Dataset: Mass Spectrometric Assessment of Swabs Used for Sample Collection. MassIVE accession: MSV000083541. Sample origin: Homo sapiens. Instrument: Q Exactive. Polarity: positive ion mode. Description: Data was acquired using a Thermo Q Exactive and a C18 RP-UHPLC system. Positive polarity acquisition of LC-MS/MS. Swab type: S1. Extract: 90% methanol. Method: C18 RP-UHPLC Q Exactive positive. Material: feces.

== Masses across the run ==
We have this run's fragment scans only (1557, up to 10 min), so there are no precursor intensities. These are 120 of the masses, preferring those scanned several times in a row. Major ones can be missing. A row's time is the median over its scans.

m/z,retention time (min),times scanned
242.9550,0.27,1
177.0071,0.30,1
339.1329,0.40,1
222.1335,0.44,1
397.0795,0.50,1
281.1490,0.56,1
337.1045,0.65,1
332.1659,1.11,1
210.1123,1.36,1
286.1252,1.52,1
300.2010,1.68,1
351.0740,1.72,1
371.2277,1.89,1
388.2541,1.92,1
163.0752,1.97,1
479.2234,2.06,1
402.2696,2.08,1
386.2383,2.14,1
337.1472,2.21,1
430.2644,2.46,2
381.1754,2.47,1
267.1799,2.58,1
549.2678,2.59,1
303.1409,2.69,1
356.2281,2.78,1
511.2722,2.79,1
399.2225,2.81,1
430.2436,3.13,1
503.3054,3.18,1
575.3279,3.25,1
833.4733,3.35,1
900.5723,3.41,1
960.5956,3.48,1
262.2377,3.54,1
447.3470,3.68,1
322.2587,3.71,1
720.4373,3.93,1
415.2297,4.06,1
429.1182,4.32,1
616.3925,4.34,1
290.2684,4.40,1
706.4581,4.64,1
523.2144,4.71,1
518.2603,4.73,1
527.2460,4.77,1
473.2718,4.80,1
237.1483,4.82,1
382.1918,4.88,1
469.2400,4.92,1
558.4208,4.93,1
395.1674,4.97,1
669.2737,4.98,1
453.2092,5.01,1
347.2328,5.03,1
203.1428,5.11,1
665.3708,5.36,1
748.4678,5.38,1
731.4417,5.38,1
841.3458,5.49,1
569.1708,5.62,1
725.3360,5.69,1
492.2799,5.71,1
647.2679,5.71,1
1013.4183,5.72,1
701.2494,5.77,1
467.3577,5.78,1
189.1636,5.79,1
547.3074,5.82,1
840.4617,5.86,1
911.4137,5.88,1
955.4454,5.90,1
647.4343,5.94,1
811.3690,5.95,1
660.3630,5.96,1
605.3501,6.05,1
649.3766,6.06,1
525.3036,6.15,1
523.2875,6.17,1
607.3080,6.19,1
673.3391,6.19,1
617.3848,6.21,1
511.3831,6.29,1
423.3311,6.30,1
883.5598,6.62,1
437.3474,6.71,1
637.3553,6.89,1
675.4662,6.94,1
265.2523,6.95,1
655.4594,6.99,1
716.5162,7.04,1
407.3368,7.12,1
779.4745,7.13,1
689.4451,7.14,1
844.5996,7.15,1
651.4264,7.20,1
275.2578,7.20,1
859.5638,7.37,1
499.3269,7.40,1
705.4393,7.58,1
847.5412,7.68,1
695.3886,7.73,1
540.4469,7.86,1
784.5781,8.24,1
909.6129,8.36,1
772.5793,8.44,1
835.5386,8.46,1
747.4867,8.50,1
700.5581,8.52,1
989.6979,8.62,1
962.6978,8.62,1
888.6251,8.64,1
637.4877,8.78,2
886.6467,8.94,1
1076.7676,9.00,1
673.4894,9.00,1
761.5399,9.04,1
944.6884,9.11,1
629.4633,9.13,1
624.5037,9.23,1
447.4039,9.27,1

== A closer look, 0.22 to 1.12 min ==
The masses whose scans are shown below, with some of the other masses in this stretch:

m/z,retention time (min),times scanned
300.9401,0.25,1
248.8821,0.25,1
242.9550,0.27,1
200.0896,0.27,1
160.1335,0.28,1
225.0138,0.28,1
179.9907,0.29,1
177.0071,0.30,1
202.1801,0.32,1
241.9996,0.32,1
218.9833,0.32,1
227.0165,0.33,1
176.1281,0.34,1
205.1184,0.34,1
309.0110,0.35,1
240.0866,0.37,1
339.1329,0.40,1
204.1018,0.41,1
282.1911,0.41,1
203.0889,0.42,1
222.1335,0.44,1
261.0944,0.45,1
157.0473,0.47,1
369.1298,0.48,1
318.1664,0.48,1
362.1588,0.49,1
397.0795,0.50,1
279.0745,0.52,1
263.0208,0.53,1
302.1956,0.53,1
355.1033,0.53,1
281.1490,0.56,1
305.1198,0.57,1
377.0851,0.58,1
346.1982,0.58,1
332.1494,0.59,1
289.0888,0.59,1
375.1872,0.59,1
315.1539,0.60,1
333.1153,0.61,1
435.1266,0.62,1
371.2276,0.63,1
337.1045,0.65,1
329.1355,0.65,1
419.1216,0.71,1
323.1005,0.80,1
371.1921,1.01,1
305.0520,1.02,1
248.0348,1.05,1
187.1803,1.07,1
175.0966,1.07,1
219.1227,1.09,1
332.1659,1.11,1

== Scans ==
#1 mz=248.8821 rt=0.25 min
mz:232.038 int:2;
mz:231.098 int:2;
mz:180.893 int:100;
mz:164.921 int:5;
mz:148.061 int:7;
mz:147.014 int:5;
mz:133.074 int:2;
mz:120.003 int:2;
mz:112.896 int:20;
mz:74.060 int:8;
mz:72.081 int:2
Best ion formula, uncertain: C4H3BrNaO4S+.

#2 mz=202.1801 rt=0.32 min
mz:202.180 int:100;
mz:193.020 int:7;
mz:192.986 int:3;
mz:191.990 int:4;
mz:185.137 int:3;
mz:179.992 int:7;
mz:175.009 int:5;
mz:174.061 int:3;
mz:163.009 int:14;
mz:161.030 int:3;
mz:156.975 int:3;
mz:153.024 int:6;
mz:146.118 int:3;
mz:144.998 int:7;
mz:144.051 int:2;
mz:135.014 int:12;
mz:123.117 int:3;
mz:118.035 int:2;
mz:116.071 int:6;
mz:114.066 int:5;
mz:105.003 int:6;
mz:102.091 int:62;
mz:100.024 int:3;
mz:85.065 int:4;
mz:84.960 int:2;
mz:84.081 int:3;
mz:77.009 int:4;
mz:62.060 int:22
[M+H]+ of C11H23NO2; best candidate, uncertain: 4-Hydroxy-1-(2-hydroxyethyl)-2,2,6,6-tetramethylpiperidine, CC1(C)CC(O)CC(C)(C)N1CCO.
Possible structures for C11H23NO2 [M+H]+ (probability): 4-Hydroxy-1-(2-hydroxyethyl)-2,2,6,6-tetramethylpiperidine, CC1(C)CC(O)CC(C)(C)N1CCO (0.60); not listed (0.40)
Peak assignments: 202.180 = C11H24NO2+ precursor; 146.118 = C7H16NO2+ loss of C4H8; 123.117 = C9H15+; 116.071 = C5H10NO2+ loss of C6H14; 102.091 = C5H12NO+; 85.065 = C5H9O+; 84.081 = C5H10N+; 62.060 = C2H8NO+

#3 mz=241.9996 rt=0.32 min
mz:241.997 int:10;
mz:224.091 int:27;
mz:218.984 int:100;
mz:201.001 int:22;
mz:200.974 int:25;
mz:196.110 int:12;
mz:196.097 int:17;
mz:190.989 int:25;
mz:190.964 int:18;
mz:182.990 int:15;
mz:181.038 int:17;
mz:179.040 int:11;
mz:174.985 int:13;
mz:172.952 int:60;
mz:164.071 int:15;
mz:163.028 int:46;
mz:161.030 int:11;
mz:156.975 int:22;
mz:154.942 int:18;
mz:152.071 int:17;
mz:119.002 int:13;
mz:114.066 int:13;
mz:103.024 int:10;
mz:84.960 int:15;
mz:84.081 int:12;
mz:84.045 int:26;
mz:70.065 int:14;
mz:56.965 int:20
Reads as inorganic or metal-containing ion. This scan alone may not settle the call.

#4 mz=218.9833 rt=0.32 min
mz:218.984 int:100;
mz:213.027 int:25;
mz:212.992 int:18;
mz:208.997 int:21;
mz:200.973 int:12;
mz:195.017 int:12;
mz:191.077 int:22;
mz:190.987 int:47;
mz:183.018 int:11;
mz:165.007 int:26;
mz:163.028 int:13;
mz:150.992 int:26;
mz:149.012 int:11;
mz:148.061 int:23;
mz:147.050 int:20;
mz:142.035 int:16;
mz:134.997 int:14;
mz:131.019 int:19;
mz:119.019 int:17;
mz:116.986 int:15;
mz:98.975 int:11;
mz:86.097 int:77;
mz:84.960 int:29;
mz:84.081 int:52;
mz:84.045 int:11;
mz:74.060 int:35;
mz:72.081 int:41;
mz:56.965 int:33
Best ion formula, uncertain: C7H4N2NaO3S+. This spectrum alone may not be enough to confirm it. Some main peaks are unassigned, so the spectrum may be mixed.

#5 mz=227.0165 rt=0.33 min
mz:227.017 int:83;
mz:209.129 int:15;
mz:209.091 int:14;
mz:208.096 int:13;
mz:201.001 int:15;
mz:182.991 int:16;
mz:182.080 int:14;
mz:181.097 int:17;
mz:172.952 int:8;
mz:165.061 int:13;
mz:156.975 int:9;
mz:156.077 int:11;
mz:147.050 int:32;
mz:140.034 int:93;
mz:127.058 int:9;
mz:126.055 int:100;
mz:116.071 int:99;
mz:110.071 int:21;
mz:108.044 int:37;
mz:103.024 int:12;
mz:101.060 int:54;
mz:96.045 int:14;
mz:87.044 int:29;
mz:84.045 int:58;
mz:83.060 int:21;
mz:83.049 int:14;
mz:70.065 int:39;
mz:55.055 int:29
Mass differences fit HPO3 to 147.050. Fragments with one fitting formula: 87.044 C4H7O2+.

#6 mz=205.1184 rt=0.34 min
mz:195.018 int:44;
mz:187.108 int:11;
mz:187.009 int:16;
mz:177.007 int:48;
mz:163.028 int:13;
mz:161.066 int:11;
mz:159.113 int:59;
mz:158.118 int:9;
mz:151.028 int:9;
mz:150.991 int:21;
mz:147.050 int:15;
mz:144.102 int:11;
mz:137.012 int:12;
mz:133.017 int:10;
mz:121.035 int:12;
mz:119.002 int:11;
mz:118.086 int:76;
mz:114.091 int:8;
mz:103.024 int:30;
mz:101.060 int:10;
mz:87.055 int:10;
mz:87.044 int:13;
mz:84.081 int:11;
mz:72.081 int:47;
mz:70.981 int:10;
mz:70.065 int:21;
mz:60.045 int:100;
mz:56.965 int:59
Likely formula C8H16N2O4 ([M+H]+, ion C8H17N2O4+). Likely class: Carboxylic acids and derivatives.
Peak assignments: 187.108 = C8H15N2O3+ loss of H2O; 159.113 = C7H15N2O2+ loss of CH2O2; 144.102 = C7H14NO2+ loss of CH3NO2; 118.086 = C5H12NO2+ loss of C3H5NO2; 114.091 = C6H12NO+ loss of C2H5NO3; 101.060 = C5H9O2+; 87.055 = C3H7N2O+; 87.044 = C4H7O2+; 84.081 = C5H10N+; 72.081 = C4H10N+; 70.065 = C4H8N+; 60.045 = C2H6NO+

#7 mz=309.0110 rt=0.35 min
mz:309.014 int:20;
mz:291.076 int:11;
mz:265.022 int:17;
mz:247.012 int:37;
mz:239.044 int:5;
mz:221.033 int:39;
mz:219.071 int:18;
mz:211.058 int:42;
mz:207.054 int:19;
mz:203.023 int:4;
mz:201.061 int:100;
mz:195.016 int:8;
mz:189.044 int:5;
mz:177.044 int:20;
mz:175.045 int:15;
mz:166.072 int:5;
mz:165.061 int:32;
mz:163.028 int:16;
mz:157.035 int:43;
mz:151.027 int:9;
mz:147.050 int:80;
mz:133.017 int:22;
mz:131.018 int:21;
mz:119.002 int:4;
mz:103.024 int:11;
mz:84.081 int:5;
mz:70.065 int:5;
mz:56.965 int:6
Mass differences fit CO2 to 265.022. Fragments with one fitting formula: 84.081 C5H10N+.

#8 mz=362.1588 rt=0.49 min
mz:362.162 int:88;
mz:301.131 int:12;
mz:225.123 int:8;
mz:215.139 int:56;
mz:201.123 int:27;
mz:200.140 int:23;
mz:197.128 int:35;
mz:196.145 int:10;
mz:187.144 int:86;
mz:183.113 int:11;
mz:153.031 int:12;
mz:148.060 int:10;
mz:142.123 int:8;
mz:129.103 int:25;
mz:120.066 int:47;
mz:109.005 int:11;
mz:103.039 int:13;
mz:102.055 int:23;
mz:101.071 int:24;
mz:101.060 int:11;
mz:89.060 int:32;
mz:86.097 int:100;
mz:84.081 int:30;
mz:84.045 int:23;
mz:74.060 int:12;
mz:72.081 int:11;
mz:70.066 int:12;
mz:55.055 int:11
Fragments with one fitting formula: 142.123 C8H16NO+, 129.103 C6H13N2O+, 120.066 C4H10NO3+, 103.039 C4H7O3+, 102.055 C4H8NO2+, 101.071 C4H9N2O+, 101.060 C5H9O2+, 89.060 C4H9O2+, 86.097 C5H12N+, 84.081 C5H10N+, 84.045 C4H6NO+, 74.060 C3H8NO+, 72.081 C4H10N+, 70.066 C4H8N+, 55.055 C4H7+. Possible markers: 89.060 (polyethylene glycol unit), 86.097 (leucine or isoleucine immonium), 84.081 (lysine or pipecolate immonium).

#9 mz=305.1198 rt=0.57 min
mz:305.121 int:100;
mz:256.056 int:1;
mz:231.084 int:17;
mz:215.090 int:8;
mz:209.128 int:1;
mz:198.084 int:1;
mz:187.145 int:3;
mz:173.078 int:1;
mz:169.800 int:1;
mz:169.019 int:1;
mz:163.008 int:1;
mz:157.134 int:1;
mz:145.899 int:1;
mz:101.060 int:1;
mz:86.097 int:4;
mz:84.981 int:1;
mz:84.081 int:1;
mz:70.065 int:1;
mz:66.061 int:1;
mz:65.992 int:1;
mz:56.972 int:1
Fragments with one fitting formula: 101.060 C5H9O2+, 86.097 C5H12N+, 70.065 C4H8N+. Possible markers: 86.097 (leucine or isoleucine immonium).

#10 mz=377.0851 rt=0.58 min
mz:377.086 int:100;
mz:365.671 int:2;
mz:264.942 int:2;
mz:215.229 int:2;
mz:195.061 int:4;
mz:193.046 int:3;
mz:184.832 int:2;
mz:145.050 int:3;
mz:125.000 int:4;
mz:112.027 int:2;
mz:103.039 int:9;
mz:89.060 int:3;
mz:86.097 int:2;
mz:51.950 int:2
Ranked ion formulas (unconfirmed): C12H18N4O8P+ 0.40. Fragments with one fitting formula: 103.039 C4H7O3+, 89.060 C4H9O2+, 86.097 C5H12N+. Possible markers: 89.060 (polyethylene glycol unit), 86.097 (leucine or isoleucine immonium).

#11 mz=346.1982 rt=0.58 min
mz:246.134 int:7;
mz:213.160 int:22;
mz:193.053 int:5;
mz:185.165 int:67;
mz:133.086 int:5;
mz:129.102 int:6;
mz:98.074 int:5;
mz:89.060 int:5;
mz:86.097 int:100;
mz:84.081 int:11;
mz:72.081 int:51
Tentatively Leu-Asp-Val, CC(C)CC(N)C(=O)NC(CC(=O)O)C(=O)NC(C(=O)O)C(C)C or a related isomer (C15H27N3O6, [M+H]+).
Peak assignments: 246.134 = C11H20NO5+; 213.160 = C11H21N2O2+; 185.165 = C10H21N2O+; 129.102 = C6H13N2O+; 89.060 = C4H9O2+; 86.097 = C5H12N+; 84.081 = C5H10N+; 72.081 = C4H10N+

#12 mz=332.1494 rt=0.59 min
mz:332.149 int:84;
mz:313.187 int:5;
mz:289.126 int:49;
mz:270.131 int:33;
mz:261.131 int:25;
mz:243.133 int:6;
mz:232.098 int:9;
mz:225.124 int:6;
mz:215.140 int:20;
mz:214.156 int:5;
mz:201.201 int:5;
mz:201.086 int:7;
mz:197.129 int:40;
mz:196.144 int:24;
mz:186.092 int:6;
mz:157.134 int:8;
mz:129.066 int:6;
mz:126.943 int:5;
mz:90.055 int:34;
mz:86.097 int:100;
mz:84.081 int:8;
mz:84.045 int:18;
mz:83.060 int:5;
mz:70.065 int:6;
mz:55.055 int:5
Fragments with one fitting formula: 157.134 C8H17N2O+, 129.066 C5H9N2O2+, 90.055 C3H8NO2+, 86.097 C5H12N+, 84.081 C5H10N+, 84.045 C4H6NO+, 70.065 C4H8N+, 55.055 C4H7+. Possible markers: 86.097 (leucine or isoleucine immonium), 84.045 (glutamate or glutamine fragment).

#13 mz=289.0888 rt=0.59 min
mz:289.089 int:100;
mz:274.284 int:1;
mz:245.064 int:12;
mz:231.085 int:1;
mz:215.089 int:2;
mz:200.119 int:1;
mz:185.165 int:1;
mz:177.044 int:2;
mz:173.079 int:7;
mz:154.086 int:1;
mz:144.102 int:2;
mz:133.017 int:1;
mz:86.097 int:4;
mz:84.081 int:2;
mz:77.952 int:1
Mass differences fit C2H2O3 to 215.089. Fragments with one fitting formula: 154.086 C8H12NO2+, 86.097 C5H12N+, 84.081 C5H10N+. Possible markers: 86.097 (leucine or isoleucine immonium), 84.081 (lysine or pipecolate immonium).

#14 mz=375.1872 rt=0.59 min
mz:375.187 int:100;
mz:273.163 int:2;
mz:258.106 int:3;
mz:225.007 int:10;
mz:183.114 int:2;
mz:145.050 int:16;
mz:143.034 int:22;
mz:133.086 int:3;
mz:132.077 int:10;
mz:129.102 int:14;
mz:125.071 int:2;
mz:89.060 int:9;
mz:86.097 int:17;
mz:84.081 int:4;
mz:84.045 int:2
Likely formula C15H26N4O7 ([M+H]+, ion C15H27N4O7+). This scan alone may not settle the call.
Peak assignments: 375.187 = C15H27N4O7+ precursor; 183.114 = C9H15N2O2+; 145.050 = C6H9O4+; 143.034 = C6H7O4+; 132.077 = C4H10N3O2+; 129.102 = C6H13N2O+; 125.071 = C6H9N2O+; 89.060 = C4H9O2+; 86.097 = C5H12N+; 84.081 = C5H10N+; 84.045 = C4H6NO+

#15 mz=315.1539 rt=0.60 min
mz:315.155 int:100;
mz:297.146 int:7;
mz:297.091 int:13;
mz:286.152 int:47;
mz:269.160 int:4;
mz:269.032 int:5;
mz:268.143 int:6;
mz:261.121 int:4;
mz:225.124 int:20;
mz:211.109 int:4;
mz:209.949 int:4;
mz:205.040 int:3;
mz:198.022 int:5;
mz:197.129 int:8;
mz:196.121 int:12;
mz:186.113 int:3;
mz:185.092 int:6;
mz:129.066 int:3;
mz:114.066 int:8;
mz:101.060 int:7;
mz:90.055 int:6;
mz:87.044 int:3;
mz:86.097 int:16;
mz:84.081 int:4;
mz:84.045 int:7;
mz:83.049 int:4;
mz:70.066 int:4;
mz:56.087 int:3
Best ion formula, uncertain: C14H23N2O6+.
Peak assignments: 315.155 = C14H23N2O6+ precursor; 297.146 = C14H21N2O5+ loss of H2O; 286.152 = C13H22N2O5+•; 225.124 = C11H17N2O3+ loss of C3H6O3; 211.109 = C10H15N2O3+; 197.129 = C10H17N2O2+; 196.121 = C10H16N2O2+•; 186.113 = C9H16NO3+; 185.092 = C8H13N2O3+; 129.066 = C5H9N2O2+; 101.060 = C5H9O2+; 90.055 = C3H8NO2+; 87.044 = C4H7O2+; 86.097 = C5H12N+; 84.081 = C5H10N+; 84.045 = C4H6NO+; 83.049 = C5H7O+; 70.066 = C4H8N+

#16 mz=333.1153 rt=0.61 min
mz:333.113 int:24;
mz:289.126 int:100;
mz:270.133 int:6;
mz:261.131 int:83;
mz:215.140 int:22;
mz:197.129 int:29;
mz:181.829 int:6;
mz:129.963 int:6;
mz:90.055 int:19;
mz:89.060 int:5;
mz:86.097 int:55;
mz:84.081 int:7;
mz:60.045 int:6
Mass differences fit CO2 to 289.126. Fragments with one fitting formula: 90.055 C3H8NO2+, 89.060 C4H9O2+, 86.097 C5H12N+, 84.081 C5H10N+. Possible markers: 86.097 (leucine or isoleucine immonium).

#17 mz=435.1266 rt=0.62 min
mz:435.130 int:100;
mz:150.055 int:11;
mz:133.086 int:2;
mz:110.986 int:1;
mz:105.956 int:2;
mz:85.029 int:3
Fragments with one fitting formula: 85.029 C4H5O2+.

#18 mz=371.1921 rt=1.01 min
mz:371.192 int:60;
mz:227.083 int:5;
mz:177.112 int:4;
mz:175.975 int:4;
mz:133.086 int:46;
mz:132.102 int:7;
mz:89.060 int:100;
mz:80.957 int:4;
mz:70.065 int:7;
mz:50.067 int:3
Best ion formula, uncertain: C16H27N4O6+. Another ion of the same compound would help confirm this.
Peak assignments: 371.192 = C16H27N4O6+ precursor; 227.083 = C13H11N2O2+; 132.102 = C6H14NO2+; 89.060 = C4H9O2+; 70.065 = C4H8N+

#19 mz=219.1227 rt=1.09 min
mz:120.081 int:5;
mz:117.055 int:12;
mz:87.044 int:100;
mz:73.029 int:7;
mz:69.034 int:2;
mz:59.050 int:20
Best ion formula, uncertain: C10H19O5+.
Peak assignments: 117.055 = C5H9O3+; 87.044 = C4H7O2+; 73.029 = C3H5O2+; 59.050 = C3H7O+

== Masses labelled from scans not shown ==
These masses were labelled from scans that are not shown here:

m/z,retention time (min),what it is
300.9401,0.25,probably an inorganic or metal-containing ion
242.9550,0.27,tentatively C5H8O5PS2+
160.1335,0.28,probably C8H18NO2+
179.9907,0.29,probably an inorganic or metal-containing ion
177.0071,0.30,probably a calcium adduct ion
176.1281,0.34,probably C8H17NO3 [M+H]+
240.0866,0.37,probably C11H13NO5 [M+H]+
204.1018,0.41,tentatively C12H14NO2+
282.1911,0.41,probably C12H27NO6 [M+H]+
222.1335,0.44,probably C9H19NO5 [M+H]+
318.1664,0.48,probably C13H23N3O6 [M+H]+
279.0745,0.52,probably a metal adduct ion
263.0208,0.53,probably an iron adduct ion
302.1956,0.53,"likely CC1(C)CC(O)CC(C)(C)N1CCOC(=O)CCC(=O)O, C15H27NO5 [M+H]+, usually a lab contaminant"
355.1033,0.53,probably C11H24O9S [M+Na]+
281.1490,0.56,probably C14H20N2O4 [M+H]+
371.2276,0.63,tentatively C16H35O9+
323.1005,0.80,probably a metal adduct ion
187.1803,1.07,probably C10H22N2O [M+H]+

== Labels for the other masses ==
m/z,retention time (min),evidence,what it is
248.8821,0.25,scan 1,tentatively C4H3BrNaO4S+
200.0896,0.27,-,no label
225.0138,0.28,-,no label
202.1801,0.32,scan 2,"tentatively 4-Hydroxy-1-(2-hydroxyethyl)-2,2,6,6-tetramethylpiperidine, C11H23NO2 [M+H]+, usually a lab contaminant"
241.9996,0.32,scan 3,probably an inorganic or metal-containing ion
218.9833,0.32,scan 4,tentatively C7H4N2NaO3S+ (the spectrum may be mixed)
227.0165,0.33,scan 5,no label
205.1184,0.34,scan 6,probably C8H16N2O4 [M+H]+
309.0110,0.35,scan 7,no label
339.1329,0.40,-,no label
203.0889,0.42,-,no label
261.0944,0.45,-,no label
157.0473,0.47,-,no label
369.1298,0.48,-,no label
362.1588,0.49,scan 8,no label
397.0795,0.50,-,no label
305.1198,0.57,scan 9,no label
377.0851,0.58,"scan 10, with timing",probably [M+2Na-H]+ of the molecule that gives 355.1033 (C11H24O9S)
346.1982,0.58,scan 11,"tentatively Leu-Asp-Val or an isomer, C15H27N3O6 [M+H]+"
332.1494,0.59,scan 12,no label
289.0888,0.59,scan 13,no label
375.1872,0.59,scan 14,probably C15H26N4O7 [M+H]+
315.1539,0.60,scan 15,tentatively C14H23N2O6+
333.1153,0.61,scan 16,no label
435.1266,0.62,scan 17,no label
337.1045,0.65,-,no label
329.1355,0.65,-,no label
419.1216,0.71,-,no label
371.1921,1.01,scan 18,tentatively C16H27N4O6+
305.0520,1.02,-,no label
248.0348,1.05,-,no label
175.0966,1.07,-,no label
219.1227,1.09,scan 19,tentatively C10H19O5+
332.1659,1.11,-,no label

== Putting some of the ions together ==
- At 0.53 min, 2 masses probably come from one molecule, C11H24O9S: 355.1033 [M+Na]+ and 377.0851 [M+2Na-H]+.